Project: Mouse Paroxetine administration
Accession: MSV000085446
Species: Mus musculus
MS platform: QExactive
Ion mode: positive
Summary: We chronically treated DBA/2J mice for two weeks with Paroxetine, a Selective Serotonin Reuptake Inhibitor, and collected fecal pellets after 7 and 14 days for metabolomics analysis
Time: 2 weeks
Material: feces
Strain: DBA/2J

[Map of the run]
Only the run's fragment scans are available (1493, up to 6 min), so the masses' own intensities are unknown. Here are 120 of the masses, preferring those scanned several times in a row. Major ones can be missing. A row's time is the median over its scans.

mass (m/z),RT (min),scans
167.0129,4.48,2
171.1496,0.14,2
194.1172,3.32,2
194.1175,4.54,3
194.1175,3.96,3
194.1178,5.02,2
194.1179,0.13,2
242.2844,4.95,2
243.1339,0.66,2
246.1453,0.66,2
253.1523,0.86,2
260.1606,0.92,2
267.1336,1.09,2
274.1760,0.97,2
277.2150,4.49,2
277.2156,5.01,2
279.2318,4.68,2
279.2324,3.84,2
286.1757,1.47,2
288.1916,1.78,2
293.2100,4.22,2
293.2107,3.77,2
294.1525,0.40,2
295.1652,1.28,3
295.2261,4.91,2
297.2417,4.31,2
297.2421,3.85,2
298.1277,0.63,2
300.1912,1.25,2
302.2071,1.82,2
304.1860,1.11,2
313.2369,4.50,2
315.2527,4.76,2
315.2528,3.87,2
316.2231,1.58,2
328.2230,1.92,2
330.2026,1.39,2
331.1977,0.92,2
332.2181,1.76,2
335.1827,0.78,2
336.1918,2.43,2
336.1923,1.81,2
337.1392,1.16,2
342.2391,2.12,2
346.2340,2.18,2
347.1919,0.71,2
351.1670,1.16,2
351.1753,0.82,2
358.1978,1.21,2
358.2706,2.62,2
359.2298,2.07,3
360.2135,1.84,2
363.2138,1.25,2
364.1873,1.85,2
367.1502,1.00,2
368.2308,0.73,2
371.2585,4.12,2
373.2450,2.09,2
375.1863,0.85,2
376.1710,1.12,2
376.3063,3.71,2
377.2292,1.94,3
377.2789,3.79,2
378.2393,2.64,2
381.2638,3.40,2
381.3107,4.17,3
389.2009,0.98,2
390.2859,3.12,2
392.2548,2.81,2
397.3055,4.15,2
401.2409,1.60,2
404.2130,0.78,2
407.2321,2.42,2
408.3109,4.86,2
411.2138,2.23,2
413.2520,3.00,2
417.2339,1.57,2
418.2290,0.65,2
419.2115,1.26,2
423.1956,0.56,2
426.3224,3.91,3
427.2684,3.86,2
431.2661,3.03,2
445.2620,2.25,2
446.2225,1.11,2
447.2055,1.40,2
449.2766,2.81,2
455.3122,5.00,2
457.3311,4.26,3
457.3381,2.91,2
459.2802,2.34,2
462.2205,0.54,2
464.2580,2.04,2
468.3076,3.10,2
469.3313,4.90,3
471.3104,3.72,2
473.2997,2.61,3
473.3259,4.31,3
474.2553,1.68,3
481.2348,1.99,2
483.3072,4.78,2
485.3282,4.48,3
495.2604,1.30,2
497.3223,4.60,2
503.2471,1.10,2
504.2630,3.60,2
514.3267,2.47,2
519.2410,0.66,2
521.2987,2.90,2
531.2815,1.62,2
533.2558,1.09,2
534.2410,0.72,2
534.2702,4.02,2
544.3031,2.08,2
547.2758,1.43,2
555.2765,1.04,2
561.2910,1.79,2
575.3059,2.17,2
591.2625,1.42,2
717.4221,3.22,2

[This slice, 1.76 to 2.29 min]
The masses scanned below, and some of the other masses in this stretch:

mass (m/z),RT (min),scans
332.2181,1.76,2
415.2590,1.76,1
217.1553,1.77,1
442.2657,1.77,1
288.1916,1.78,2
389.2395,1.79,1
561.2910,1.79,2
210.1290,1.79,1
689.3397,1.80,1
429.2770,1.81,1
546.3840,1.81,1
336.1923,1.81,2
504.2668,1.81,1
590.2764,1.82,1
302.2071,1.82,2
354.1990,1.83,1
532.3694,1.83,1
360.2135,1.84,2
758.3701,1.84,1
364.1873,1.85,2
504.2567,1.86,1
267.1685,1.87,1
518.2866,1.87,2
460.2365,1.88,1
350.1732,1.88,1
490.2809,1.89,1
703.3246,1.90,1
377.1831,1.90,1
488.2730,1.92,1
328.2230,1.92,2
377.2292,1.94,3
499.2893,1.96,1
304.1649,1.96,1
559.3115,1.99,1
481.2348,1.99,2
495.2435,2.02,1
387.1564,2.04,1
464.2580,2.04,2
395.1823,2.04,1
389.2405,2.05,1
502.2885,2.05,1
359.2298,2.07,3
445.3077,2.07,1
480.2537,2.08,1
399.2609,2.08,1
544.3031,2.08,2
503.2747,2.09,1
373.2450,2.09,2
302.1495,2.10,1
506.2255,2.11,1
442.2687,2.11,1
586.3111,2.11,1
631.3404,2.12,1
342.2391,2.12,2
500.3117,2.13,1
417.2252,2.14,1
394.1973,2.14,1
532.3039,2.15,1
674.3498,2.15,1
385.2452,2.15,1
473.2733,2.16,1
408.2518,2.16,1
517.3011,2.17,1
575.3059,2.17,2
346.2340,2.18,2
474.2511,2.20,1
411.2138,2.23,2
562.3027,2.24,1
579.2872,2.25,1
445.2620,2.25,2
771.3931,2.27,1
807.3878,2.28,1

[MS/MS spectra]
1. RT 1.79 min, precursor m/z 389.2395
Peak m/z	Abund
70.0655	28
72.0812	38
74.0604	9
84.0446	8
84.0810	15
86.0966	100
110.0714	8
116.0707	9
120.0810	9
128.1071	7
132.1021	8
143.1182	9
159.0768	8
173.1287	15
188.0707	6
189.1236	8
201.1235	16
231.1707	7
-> Likely formula C17H32N4O6 ([M+H]+, ion C17H33N4O6+). This scan alone may not settle the call.
Fragment ions:
  70.0655 = C4H8N+
  72.0812 = C4H10N+
  74.0604 = C3H8NO+
  84.0446 = C4H6NO+
  84.0810 = C5H10N+
  86.0966 = C5H12N+
  110.0714 = C5H8N3+
  116.0707 = C5H10NO2+
  128.1071 = C7H14NO+
  132.1021 = C6H14NO2+
  143.1182 = C7H15N2O+
  159.0768 = C6H11N2O3+
  173.1287 = C8H17N2O2+
  188.0707 = C11H10NO2+
  189.1236 = C8H17N2O3+
  201.1235 = C9H17N2O3+
  231.1707 = C11H23N2O3+

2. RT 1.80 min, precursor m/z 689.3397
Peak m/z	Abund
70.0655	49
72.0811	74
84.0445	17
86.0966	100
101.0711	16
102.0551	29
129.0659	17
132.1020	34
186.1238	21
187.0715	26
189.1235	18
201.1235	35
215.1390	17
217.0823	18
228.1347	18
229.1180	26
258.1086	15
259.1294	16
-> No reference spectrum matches. Formula: undetermined. Small ions: 129.0659 C5H9N2O2+, 102.0551 C4H8NO2+, 101.0711 C4H9N2O+, 86.0966 C5H12N+, 84.0445 C4H6NO+, 72.0811 C4H10N+, 70.0655 C4H8N+. Commonly read as 86.0966 (leucine or isoleucine immonium), 84.0445 (glutamate or glutamine fragment), 70.0655 (proline immonium), though other structures fit.

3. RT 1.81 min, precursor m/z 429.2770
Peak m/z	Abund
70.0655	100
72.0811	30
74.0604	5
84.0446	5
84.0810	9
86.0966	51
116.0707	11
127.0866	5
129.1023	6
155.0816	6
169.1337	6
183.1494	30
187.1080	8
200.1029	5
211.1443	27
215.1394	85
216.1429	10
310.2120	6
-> The ion at 215.1394 would be the monomer if this is a proton-bound dimer. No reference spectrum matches. Formula: undetermined. Small ions: 116.0707 C5H10NO2+, 86.0966 C5H12N+, 84.0810 C5H10N+, 84.0446 C4H6NO+, 74.0604 C3H8NO+, 72.0811 C4H10N+, 70.0655 C4H8N+. Commonly read as 86.0966 (leucine or isoleucine immonium), 70.0655 (proline immonium), though other structures fit.

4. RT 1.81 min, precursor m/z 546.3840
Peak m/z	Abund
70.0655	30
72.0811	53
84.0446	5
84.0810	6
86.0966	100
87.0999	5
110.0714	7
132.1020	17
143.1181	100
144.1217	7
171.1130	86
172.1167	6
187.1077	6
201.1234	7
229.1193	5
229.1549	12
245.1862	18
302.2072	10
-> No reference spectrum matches. Formula: undetermined. Small ions: 86.0966 C5H12N+, 84.0810 C5H10N+, 72.0811 C4H10N+, 70.0655 C4H8N+. Commonly read as 86.0966 (leucine or isoleucine immonium), 70.0655 (proline immonium), though other structures fit.

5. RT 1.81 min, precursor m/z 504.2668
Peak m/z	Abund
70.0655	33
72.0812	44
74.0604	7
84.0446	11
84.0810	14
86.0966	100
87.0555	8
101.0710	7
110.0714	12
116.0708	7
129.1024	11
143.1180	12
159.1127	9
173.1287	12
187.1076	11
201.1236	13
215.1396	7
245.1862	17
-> Tentative composition C21H38N5O9+. Another ion of the same compound would help confirm this.
Fragment ions:
  70.0655 = C4H8N+
  72.0812 = C4H10N+
  74.0604 = C3H8NO+
  84.0446 = C4H6NO+
  84.0810 = C5H10N+
  86.0966 = C5H12N+
  87.0555 = C3H7N2O+
  101.0710 = C4H9N2O+
  110.0714 = C5H8N3+
  116.0708 = C5H10NO2+
  129.1024 = C6H13N2O+
  143.1180 = C7H15N2O+
  159.1127 = C7H15N2O2+
  173.1287 = C8H17N2O2+
  187.1076 = C8H15N2O3+
  201.1236 = C9H17N2O3+
  215.1396 = C10H19N2O3+
  245.1862 = C12H25N2O3+

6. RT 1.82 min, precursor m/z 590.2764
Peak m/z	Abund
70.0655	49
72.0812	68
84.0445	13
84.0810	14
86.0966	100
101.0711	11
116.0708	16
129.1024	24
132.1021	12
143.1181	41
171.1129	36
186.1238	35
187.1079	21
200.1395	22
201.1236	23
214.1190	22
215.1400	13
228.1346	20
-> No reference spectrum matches. Formula: undetermined. Small ions: 116.0708 C5H10NO2+, 101.0711 C4H9N2O+, 86.0966 C5H12N+, 84.0810 C5H10N+, 84.0445 C4H6NO+, 72.0812 C4H10N+, 70.0655 C4H8N+. Commonly read as 86.0966 (leucine or isoleucine immonium), 70.0655 (proline immonium), though other structures fit.

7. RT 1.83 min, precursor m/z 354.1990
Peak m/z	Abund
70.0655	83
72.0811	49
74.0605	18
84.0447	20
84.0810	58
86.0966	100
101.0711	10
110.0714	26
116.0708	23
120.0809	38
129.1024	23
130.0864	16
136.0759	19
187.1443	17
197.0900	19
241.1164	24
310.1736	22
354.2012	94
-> Likely formula C15H29N3O5 ([M+Na]+, ion C15H29N3NaO5+).
Fragment ions:
  70.0655 = C4H8N+
  72.0811 = C4H10N+
  74.0605 = C3H8NO+
  84.0447 = C4H6NO+
  84.0810 = C5H10N+
  86.0966 = C5H12N+
  101.0711 = C4H9N2O+
  110.0714 = C5H8N3+
  116.0708 = C5H10NO2+
  129.1024 = C6H13N2O+
  130.0864 = C6H12NO2+
  136.0759 = C8H10NO+
  187.1443 = C9H19N2O2+
  197.0900 = C7H14N2NaO3+
  241.1164 = C9H18N2NaO4+
  310.1736 = C13H25N3NaO4+ loss of C2H4O
  354.2012 = C15H29N3NaO5+ precursor

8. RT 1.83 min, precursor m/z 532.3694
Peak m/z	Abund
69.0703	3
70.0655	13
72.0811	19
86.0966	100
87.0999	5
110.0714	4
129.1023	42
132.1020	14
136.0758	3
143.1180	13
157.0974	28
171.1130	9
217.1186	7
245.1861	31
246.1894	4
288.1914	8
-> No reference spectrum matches. Formula: undetermined. Small ions: 86.0966 C5H12N+, 72.0811 C4H10N+, 70.0655 C4H8N+. Commonly read as 86.0966 (leucine or isoleucine immonium), though other structures fit.

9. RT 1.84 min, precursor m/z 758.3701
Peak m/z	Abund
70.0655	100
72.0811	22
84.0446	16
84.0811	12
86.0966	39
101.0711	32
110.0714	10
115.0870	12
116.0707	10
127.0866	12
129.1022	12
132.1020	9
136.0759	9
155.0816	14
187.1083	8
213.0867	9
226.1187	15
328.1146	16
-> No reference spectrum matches. Candidate ion formulas, none certain: C35H56N3O15+ 0.10. Small ions: 116.0707 C5H10NO2+, 115.0870 C5H11N2O+, 101.0711 C4H9N2O+, 86.0966 C5H12N+, 84.0811 C5H10N+, 84.0446 C4H6NO+, 72.0811 C4H10N+, 70.0655 C4H8N+. Commonly read as 86.0966 (leucine or isoleucine immonium), 84.0446 (glutamate or glutamine fragment), 70.0655 (proline immonium), though other structures fit.

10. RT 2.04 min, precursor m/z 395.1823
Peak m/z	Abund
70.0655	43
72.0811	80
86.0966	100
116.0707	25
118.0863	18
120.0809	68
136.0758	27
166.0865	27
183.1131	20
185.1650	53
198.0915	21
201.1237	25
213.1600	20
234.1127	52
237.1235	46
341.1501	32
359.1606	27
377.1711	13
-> Likely formula C19H26N2O7 ([M+H]+, ion C19H27N2O7+). Class: Carboxylic acids and derivatives.
Fragment ions:
  70.0655 = C4H8N+
  72.0811 = C4H10N+
  86.0966 = C5H12N+
  116.0707 = C5H10NO2+
  118.0863 = C5H12NO2+
  136.0758 = C8H10NO+
  166.0865 = C9H12NO2+
  183.1131 = C9H15N2O2+
  185.1650 = C10H21N2O+
  198.0915 = C13H12NO+
  201.1237 = C9H17N2O3+
  213.1600 = C11H21N2O2+
  234.1127 = C13H16NO3+
  237.1235 = C12H17N2O3+
  341.1501 = C19H21N2O4+ loss of 3 H2O
  359.1606 = C19H23N2O5+ loss of 2 H2O
  377.1711 = C19H25N2O6+ loss of H2O

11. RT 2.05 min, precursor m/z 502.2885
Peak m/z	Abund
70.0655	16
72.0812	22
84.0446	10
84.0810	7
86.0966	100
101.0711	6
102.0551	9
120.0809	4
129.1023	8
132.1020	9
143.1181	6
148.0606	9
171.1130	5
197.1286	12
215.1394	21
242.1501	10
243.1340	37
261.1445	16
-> Tentative composition C22H40N5O8+.
Fragment ions:
  70.0655 = C4H8N+
  72.0812 = C4H10N+
  84.0446 = C4H6NO+
  84.0810 = C5H10N+
  86.0966 = C5H12N+
  101.0711 = C4H9N2O+
  102.0551 = C4H8NO2+
  129.1023 = C6H13N2O+
  132.1020 = C6H14NO2+
  143.1181 = C7H15N2O+
  148.0606 = C5H10NO4+
  171.1130 = C8H15N2O2+
  197.1286 = C10H17N2O2+
  215.1394 = C10H19N2O3+
  242.1501 = C11H20N3O3+
  243.1340 = C11H19N2O4+
  261.1445 = C11H21N2O5+

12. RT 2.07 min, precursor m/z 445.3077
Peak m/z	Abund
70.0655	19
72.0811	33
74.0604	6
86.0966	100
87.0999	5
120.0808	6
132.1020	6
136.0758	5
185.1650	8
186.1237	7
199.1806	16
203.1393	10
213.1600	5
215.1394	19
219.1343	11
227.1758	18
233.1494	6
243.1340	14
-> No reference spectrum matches. Candidate ion formulas, none certain: C26H41N2O4+ 0.20. Small ions: 86.0966 C5H12N+, 74.0604 C3H8NO+, 72.0811 C4H10N+, 70.0655 C4H8N+. Commonly read as 86.0966 (leucine or isoleucine immonium), 70.0655 (proline immonium), though other structures fit.

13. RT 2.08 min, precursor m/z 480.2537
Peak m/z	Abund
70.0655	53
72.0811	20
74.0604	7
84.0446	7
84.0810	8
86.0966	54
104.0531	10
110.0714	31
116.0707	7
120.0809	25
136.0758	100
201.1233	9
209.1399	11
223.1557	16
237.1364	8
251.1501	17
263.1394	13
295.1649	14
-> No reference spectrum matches. Formula: undetermined. Small ions: 116.0707 C5H10NO2+, 86.0966 C5H12N+, 84.0810 C5H10N+, 84.0446 C4H6NO+, 74.0604 C3H8NO+, 72.0811 C4H10N+, 70.0655 C4H8N+. Commonly read as 86.0966 (leucine or isoleucine immonium), 70.0655 (proline immonium), though other structures fit.

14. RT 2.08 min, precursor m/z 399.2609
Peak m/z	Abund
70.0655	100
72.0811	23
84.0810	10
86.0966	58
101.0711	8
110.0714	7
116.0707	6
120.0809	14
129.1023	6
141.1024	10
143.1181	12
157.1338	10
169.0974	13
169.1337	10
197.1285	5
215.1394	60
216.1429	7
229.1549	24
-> [M+H]+ of C19H34N4O5; a weak lead is CCC(C)C(NC(=O)C1CCCN1C(=O)C(NC(=O)C(C)N)C(C)C)C(=O)O or something close to it. Class: Polypeptides.
Fragment ions:
  70.0655 = C4H8N+
  72.0811 = C4H10N+
  84.0810 = C5H10N+
  86.0966 = C5H12N+
  101.0711 = C4H9N2O+
  110.0714 = C5H8N3+
  116.0707 = C5H10NO2+
  129.1023 = C6H13N2O+
  141.1024 = C7H13N2O+
  143.1181 = C7H15N2O+
  157.1338 = C8H17N2O+
  169.0974 = C8H13N2O2+
  169.1337 = C9H17N2O+
  197.1285 = C10H17N2O2+
  215.1394 = C10H19N2O3+
  229.1549 = C11H21N2O3+
Structure candidates for C19H34N4O5 [M+H]+, most likely first:
  CCC(C)C(NC(=O)C1CCCN1C(=O)C(NC(=O)C(C)N)C(C)C)C(=O)O (12%)
  CCC(C)C(NC(=O)C1CCCN1C(=O)C(C)NC(=O)C(N)C(C)C)C(=O)O (in silico) (4%)
  other (84%)

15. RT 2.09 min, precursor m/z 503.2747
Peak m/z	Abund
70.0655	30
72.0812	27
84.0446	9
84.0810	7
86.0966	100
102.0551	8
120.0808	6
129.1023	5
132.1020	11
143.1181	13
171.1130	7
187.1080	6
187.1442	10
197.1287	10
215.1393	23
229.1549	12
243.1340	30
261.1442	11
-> Tentative composition C22H39N4O9+.
Fragment ions:
  70.0655 = C4H8N+
  72.0812 = C4H10N+
  84.0446 = C4H6NO+
  84.0810 = C5H10N+
  86.0966 = C5H12N+
  102.0551 = C4H8NO2+
  129.1023 = C6H13N2O+
  132.1020 = C6H14NO2+
  143.1181 = C7H15N2O+
  171.1130 = C8H15N2O2+
  187.1080 = C8H15N2O3+
  187.1442 = C9H19N2O2+
  197.1287 = C10H17N2O2+
  215.1393 = C10H19N2O3+
  229.1549 = C11H21N2O3+
  243.1340 = C11H19N2O4+
  261.1442 = C11H21N2O5+
Structure candidates for C22H38N4O9 [M+H]+, most likely first:
  CC(C)CC(N)C(=O)NC(CCC(=O)O)C(=O)NC(CCC(=O)O)C(=O)NC(CC(C)C)C(=O)O (7%)
  CCC(C)C(NC(=O)C(CCC(=O)O)NC(=O)C(CCC(=O)O)NC(=O)C(N)CC(C)C)C(=O)O (in silico) (3%)
  other (90%)

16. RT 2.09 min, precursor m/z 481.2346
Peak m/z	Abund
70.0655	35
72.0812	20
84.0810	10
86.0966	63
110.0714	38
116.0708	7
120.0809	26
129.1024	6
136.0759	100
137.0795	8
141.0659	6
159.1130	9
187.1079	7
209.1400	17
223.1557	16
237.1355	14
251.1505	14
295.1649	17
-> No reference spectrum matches. Formula: undetermined. Small ions: 141.0659 C6H9N2O2+, 116.0708 C5H10NO2+, 86.0966 C5H12N+, 84.0810 C5H10N+, 72.0812 C4H10N+, 70.0655 C4H8N+. Commonly read as 86.0966 (leucine or isoleucine immonium), 70.0655 (proline immonium), though other structures fit.

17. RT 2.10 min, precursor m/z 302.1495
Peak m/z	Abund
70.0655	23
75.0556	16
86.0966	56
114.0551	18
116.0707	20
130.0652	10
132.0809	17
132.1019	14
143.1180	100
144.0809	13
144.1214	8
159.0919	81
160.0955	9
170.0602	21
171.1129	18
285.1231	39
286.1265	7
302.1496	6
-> Likely trp-pro, NC(Cc1c[nH]c2ccccc12)C(=O)N1CCCC1C(=O)O or a close isomer (C16H19N3O3, [M+H]+). Class: Carboxylic acids and derivatives.
Fragment ions:
  70.0655 = C4H8N+
  75.0556 = C2H7N2O+
  86.0966 = C5H12N+
  114.0551 = C5H8NO2+
  116.0707 = C5H10NO2+
  130.0652 = C9H8N+
  132.0809 = C9H10N+
  132.1019 = C6H14NO2+
  143.1180 = C7H15N2O+
  144.0809 = C10H10N+
  159.0919 = C10H11N2+
  170.0602 = C11H8NO+
  171.1129 = C8H15N2O2+
  285.1231 = C16H17N2O3+ loss of NH3
  302.1496 = C16H20N3O3+ precursor

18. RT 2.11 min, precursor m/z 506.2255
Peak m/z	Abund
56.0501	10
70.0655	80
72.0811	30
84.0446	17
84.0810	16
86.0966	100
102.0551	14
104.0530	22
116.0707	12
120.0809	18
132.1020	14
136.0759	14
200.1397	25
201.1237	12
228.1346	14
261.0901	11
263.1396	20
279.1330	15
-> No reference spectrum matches. Formula: undetermined. Small ions: 116.0707 C5H10NO2+, 102.0551 C4H8NO2+, 86.0966 C5H12N+, 84.0810 C5H10N+, 84.0446 C4H6NO+, 72.0811 C4H10N+, 70.0655 C4H8N+, 56.0501 C3H6N+. Commonly read as 86.0966 (leucine or isoleucine immonium), 84.0810 (lysine or pipecolate immonium), 84.0446 (glutamate or glutamine fragment), though other structures fit.

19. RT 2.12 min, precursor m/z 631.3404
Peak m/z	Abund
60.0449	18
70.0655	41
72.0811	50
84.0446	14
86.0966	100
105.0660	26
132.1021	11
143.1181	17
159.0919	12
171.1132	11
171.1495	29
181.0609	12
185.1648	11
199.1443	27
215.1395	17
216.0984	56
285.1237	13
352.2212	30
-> Tentative composition C26H47N8O10+.
Fragment ions:
  60.0449 = C2H6NO+
  70.0655 = C4H8N+
  72.0811 = C4H10N+
  84.0446 = C4H6NO+
  86.0966 = C5H12N+
  105.0660 = C3H9N2O2+
  132.1021 = C6H14NO2+
  143.1181 = C7H15N2O+
  159.0919 = C10H11N2+
  171.1132 = C8H15N2O2+
  171.1495 = C9H19N2O+
  181.0609 = C8H9N2O3+
  185.1648 = C10H21N2O+
  199.1443 = C10H19N2O2+
  215.1395 = C10H19N2O3+
  285.1237 = C16H17N2O3+

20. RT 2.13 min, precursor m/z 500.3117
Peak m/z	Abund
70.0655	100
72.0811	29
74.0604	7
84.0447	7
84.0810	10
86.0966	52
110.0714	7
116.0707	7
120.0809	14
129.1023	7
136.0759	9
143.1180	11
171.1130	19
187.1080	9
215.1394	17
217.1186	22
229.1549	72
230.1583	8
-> Likely formula C23H41N5O7 ([M+H]+, ion C23H42N5O7+).
Fragment ions:
  70.0655 = C4H8N+
  72.0811 = C4H10N+
  74.0604 = C3H8NO+
  84.0447 = C4H6NO+
  84.0810 = C5H10N+
  86.0966 = C5H12N+
  110.0714 = C5H8N3+
  116.0707 = C5H10NO2+
  129.1023 = C6H13N2O+
  136.0759 = C8H10NO+
  143.1180 = C7H15N2O+
  171.1130 = C8H15N2O2+
  187.1080 = C8H15N2O3+
  215.1394 = C10H19N2O3+
  217.1186 = C9H17N2O4+
  229.1549 = C11H21N2O3+

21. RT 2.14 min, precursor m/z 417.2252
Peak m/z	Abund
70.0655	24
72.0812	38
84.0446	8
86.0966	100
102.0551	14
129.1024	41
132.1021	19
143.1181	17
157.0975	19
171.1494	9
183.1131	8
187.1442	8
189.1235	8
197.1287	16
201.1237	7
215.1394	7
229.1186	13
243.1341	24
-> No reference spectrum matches. Formula: undetermined. Small ions: 157.0975 C7H13N2O2+, 102.0551 C4H8NO2+, 86.0966 C5H12N+, 84.0446 C4H6NO+, 72.0812 C4H10N+, 70.0655 C4H8N+. Commonly read as 86.0966 (leucine or isoleucine immonium), 70.0655 (proline immonium), though other structures fit.

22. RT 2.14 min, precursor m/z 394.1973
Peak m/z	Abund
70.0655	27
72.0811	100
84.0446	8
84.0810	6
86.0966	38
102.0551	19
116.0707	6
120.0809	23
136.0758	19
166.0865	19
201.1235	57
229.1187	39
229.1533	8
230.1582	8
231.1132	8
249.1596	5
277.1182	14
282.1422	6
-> [M+H]+ of C19H27N3O6; a weak lead is Val-Glu-Phe, CC(C)C(N)C(=O)NC(CCC(=O)O)C(=O)NC(Cc1ccccc1)C(=O)O or something close to it. Class: Carboxylic acids and derivatives.
Fragment ions:
  70.0655 = C4H8N+
  72.0811 = C4H10N+
  84.0446 = C4H6NO+
  84.0810 = C5H10N+
  86.0966 = C5H12N+
  102.0551 = C4H8NO2+
  116.0707 = C5H10NO2+
  136.0758 = C8H10NO+
  166.0865 = C9H12NO2+
  201.1235 = C9H17N2O3+
  229.1187 = C10H17N2O4+
  231.1132 = C13H15N2O2+
  249.1596 = C14H21N2O2+
  277.1182 = C14H17N2O4+

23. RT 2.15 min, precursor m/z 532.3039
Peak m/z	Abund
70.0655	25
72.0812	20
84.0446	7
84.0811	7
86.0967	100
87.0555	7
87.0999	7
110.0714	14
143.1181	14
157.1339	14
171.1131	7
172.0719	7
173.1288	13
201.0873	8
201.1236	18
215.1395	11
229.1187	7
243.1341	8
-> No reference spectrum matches. Formula: undetermined. Small ions: 157.1339 C8H17N2O+, 87.0555 C3H7N2O+, 86.0967 C5H12N+, 84.0811 C5H10N+, 84.0446 C4H6NO+, 72.0812 C4H10N+, 70.0655 C4H8N+. Commonly read as 86.0967 (leucine or isoleucine immonium), 70.0655 (proline immonium), though other structures fit.

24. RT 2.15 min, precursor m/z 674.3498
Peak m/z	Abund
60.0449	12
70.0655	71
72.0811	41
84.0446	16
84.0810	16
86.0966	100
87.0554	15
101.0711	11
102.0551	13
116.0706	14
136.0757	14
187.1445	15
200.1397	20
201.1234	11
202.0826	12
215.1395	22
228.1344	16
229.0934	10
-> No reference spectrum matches. Formula: undetermined. Small ions: 116.0706 C5H10NO2+, 102.0551 C4H8NO2+, 101.0711 C4H9N2O+, 87.0554 C3H7N2O+, 86.0966 C5H12N+, 84.0810 C5H10N+, 84.0446 C4H6NO+, 72.0811 C4H10N+, 70.0655 C4H8N+, 60.0449 C2H6NO+. Commonly read as 84.0810 (lysine or pipecolate immonium), 84.0446 (glutamate or glutamine fragment), 70.0655 (proline immonium), though other structures fit.

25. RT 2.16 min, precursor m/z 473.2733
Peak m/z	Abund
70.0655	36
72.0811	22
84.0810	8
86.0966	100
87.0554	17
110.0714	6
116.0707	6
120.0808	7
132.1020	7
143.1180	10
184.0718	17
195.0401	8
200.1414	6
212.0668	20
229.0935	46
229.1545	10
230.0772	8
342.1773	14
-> Likely formula C20H36N6O7 ([M+H]+, ion C20H37N6O7+).
Fragment ions:
  70.0655 = C4H8N+
  72.0811 = C4H10N+
  84.0810 = C5H10N+
  86.0966 = C5H12N+
  87.0554 = C3H7N2O+
  110.0714 = C5H8N3+
  116.0707 = C5H10NO2+
  132.1020 = C6H14NO2+
  143.1180 = C7H15N2O+
  184.0718 = C7H10N3O3+
  195.0401 = C8H7N2O4+
  212.0668 = C8H10N3O4+
  229.0935 = C8H13N4O4+
  229.1545 = C11H21N2O3+
  230.0772 = C8H12N3O5+
  342.1773 = C14H24N5O5+

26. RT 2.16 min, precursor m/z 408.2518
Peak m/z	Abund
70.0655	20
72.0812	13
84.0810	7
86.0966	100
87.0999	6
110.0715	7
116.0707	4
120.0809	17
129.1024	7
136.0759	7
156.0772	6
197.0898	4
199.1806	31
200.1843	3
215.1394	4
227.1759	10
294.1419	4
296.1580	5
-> [M+H]+ of C21H33N3O5; a weak lead is Leu-Ile-Tyr, CCC(C)C(NC(=O)C(N)CC(C)C)C(=O)NC(Cc1ccc(O)cc1)C(=O)O or something close to it. Class: Polypeptides.
Fragment ions:
  70.0655 = C4H8N+
  72.0812 = C4H10N+
  84.0810 = C5H10N+
  86.0966 = C5H12N+
  110.0715 = C5H8N3+
  116.0707 = C5H10NO2+
  129.1024 = C6H13N2O+
  136.0759 = C8H10NO+
  156.0772 = C6H10N3O2+
  199.1806 = C11H23N2O+
  227.1759 = C12H23N2O2+
Structure candidates for C21H33N3O5 [M+H]+, most likely first:
  Leu-Ile-Tyr, CCC(C)C(NC(=O)C(N)CC(C)C)C(=O)NC(Cc1ccc(O)cc1)C(=O)O (5%)
  Leu-Leu-Tyr, CC(C)CC(N)C(=O)NC(CC(C)C)C(=O)NC(Cc1ccc(O)cc1)C(=O)O (5%)
  Ile-Ile-Tyr, CCC(C)C(N)C(=O)NC(C(=O)NC(Cc1ccc(O)cc1)C(=O)O)C(C)CC (3%)
  Ile-Leu-Tyr, CCC(C)C(N)C(=O)NC(CC(C)C)C(=O)NC(Cc1ccc(O)cc1)C(=O)O (3%)
  other (84%)

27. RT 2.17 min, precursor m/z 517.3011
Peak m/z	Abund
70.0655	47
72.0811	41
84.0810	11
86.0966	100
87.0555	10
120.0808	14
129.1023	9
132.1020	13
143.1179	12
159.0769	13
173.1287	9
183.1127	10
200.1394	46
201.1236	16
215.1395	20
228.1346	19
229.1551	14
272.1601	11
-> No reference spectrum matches. Formula: undetermined. Small ions: 87.0555 C3H7N2O+, 86.0966 C5H12N+, 84.0810 C5H10N+, 72.0811 C4H10N+, 70.0655 C4H8N+. Commonly read as 86.0966 (leucine or isoleucine immonium), 70.0655 (proline immonium), though other structures fit.

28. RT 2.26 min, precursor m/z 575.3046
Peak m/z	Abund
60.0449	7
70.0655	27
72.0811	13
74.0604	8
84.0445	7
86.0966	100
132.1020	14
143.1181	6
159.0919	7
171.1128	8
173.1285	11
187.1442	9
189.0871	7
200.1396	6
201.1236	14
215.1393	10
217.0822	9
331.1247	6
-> Tentative composition C24H43N6O10+. Another ion of the same compound would help confirm this.
Fragment ions:
  60.0449 = C2H6NO+
  70.0655 = C4H8N+
  72.0811 = C4H10N+
  74.0604 = C3H8NO+
  84.0445 = C4H6NO+
  86.0966 = C5H12N+
  132.1020 = C6H14NO2+
  143.1181 = C7H15N2O+
  159.0919 = C10H11N2+
  171.1128 = C8H15N2O2+
  173.1285 = C8H17N2O2+
  187.1442 = C9H19N2O2+
  189.0871 = C7H13N2O4+
  200.1396 = C9H18N3O2+
  201.1236 = C9H17N2O3+
  215.1393 = C10H19N2O3+
  331.1247 = C12H19N4O7+

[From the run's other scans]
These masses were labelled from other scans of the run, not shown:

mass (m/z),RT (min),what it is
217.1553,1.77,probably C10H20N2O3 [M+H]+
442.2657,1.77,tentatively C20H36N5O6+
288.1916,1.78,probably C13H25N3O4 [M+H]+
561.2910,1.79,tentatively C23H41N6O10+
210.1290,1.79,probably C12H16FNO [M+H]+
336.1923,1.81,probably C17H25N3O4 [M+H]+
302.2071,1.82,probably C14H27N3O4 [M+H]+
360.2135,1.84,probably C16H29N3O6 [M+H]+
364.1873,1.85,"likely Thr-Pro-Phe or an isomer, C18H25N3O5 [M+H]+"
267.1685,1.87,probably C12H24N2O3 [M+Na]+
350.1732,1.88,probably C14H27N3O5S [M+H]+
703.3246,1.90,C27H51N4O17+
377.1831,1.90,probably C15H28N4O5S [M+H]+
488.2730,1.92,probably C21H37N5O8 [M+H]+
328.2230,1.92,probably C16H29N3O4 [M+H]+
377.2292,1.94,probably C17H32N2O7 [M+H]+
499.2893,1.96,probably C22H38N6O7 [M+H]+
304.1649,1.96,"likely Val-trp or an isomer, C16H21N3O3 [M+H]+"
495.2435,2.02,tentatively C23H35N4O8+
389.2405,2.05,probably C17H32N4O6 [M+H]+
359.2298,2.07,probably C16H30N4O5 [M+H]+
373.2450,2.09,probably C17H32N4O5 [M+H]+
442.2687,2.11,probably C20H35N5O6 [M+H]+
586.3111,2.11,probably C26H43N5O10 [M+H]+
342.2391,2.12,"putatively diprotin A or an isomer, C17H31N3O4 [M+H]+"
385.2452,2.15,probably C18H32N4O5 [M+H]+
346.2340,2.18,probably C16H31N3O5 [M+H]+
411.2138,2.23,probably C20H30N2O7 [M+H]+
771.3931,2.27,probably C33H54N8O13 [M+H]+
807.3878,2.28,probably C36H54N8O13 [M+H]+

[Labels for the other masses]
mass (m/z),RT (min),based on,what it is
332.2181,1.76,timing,probably [M+H]+ of the molecule that gives 354.1990 (C15H29N3O5)
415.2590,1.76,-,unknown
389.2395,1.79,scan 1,probably C17H32N4O6 [M+H]+
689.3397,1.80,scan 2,unknown
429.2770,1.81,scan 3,unknown
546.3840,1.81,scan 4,unknown
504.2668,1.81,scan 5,tentatively C21H38N5O9+
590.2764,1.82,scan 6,unknown
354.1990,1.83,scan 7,probably C15H29N3O5 [M+Na]+
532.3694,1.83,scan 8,unknown
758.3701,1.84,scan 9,unknown
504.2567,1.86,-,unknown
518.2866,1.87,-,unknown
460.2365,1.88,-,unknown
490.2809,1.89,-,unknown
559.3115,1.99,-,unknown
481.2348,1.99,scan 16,unknown
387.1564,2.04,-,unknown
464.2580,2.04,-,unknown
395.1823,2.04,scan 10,probably C19H26N2O7 [M+H]+
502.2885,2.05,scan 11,tentatively C22H40N5O8+
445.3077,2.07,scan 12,unknown
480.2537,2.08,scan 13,unknown
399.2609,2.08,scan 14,"tentatively CCC(C)C(NC(=O)C1CCCN1C(=O)C(NC(=O)C(C)N)C(C)C)C(=O)O or an isomer, C19H34N4O5 [M+H]+"
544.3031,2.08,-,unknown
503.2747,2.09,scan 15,tentatively C22H39N4O9+
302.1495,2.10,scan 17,"likely trp-pro or an isomer, C16H19N3O3 [M+H]+"
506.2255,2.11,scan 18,unknown
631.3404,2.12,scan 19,tentatively C26H47N8O10+
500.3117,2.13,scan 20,probably C23H41N5O7 [M+H]+
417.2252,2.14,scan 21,unknown
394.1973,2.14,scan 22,"tentatively Val-Glu-Phe or an isomer, C19H27N3O6 [M+H]+"
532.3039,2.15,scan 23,unknown
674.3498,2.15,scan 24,unknown
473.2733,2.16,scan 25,probably C20H36N6O7 [M+H]+
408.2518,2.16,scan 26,"tentatively Leu-Ile-Tyr or an isomer, C21H33N3O5 [M+H]+"
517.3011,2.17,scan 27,unknown
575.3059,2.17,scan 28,tentatively C24H43N6O10+
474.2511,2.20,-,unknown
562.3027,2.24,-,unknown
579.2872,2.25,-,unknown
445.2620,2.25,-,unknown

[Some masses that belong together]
- At 1.83 min, 2 masses probably come from one molecule, C15H29N3O5: 354.1990 [M+Na]+ and 332.2181 [M+H]+.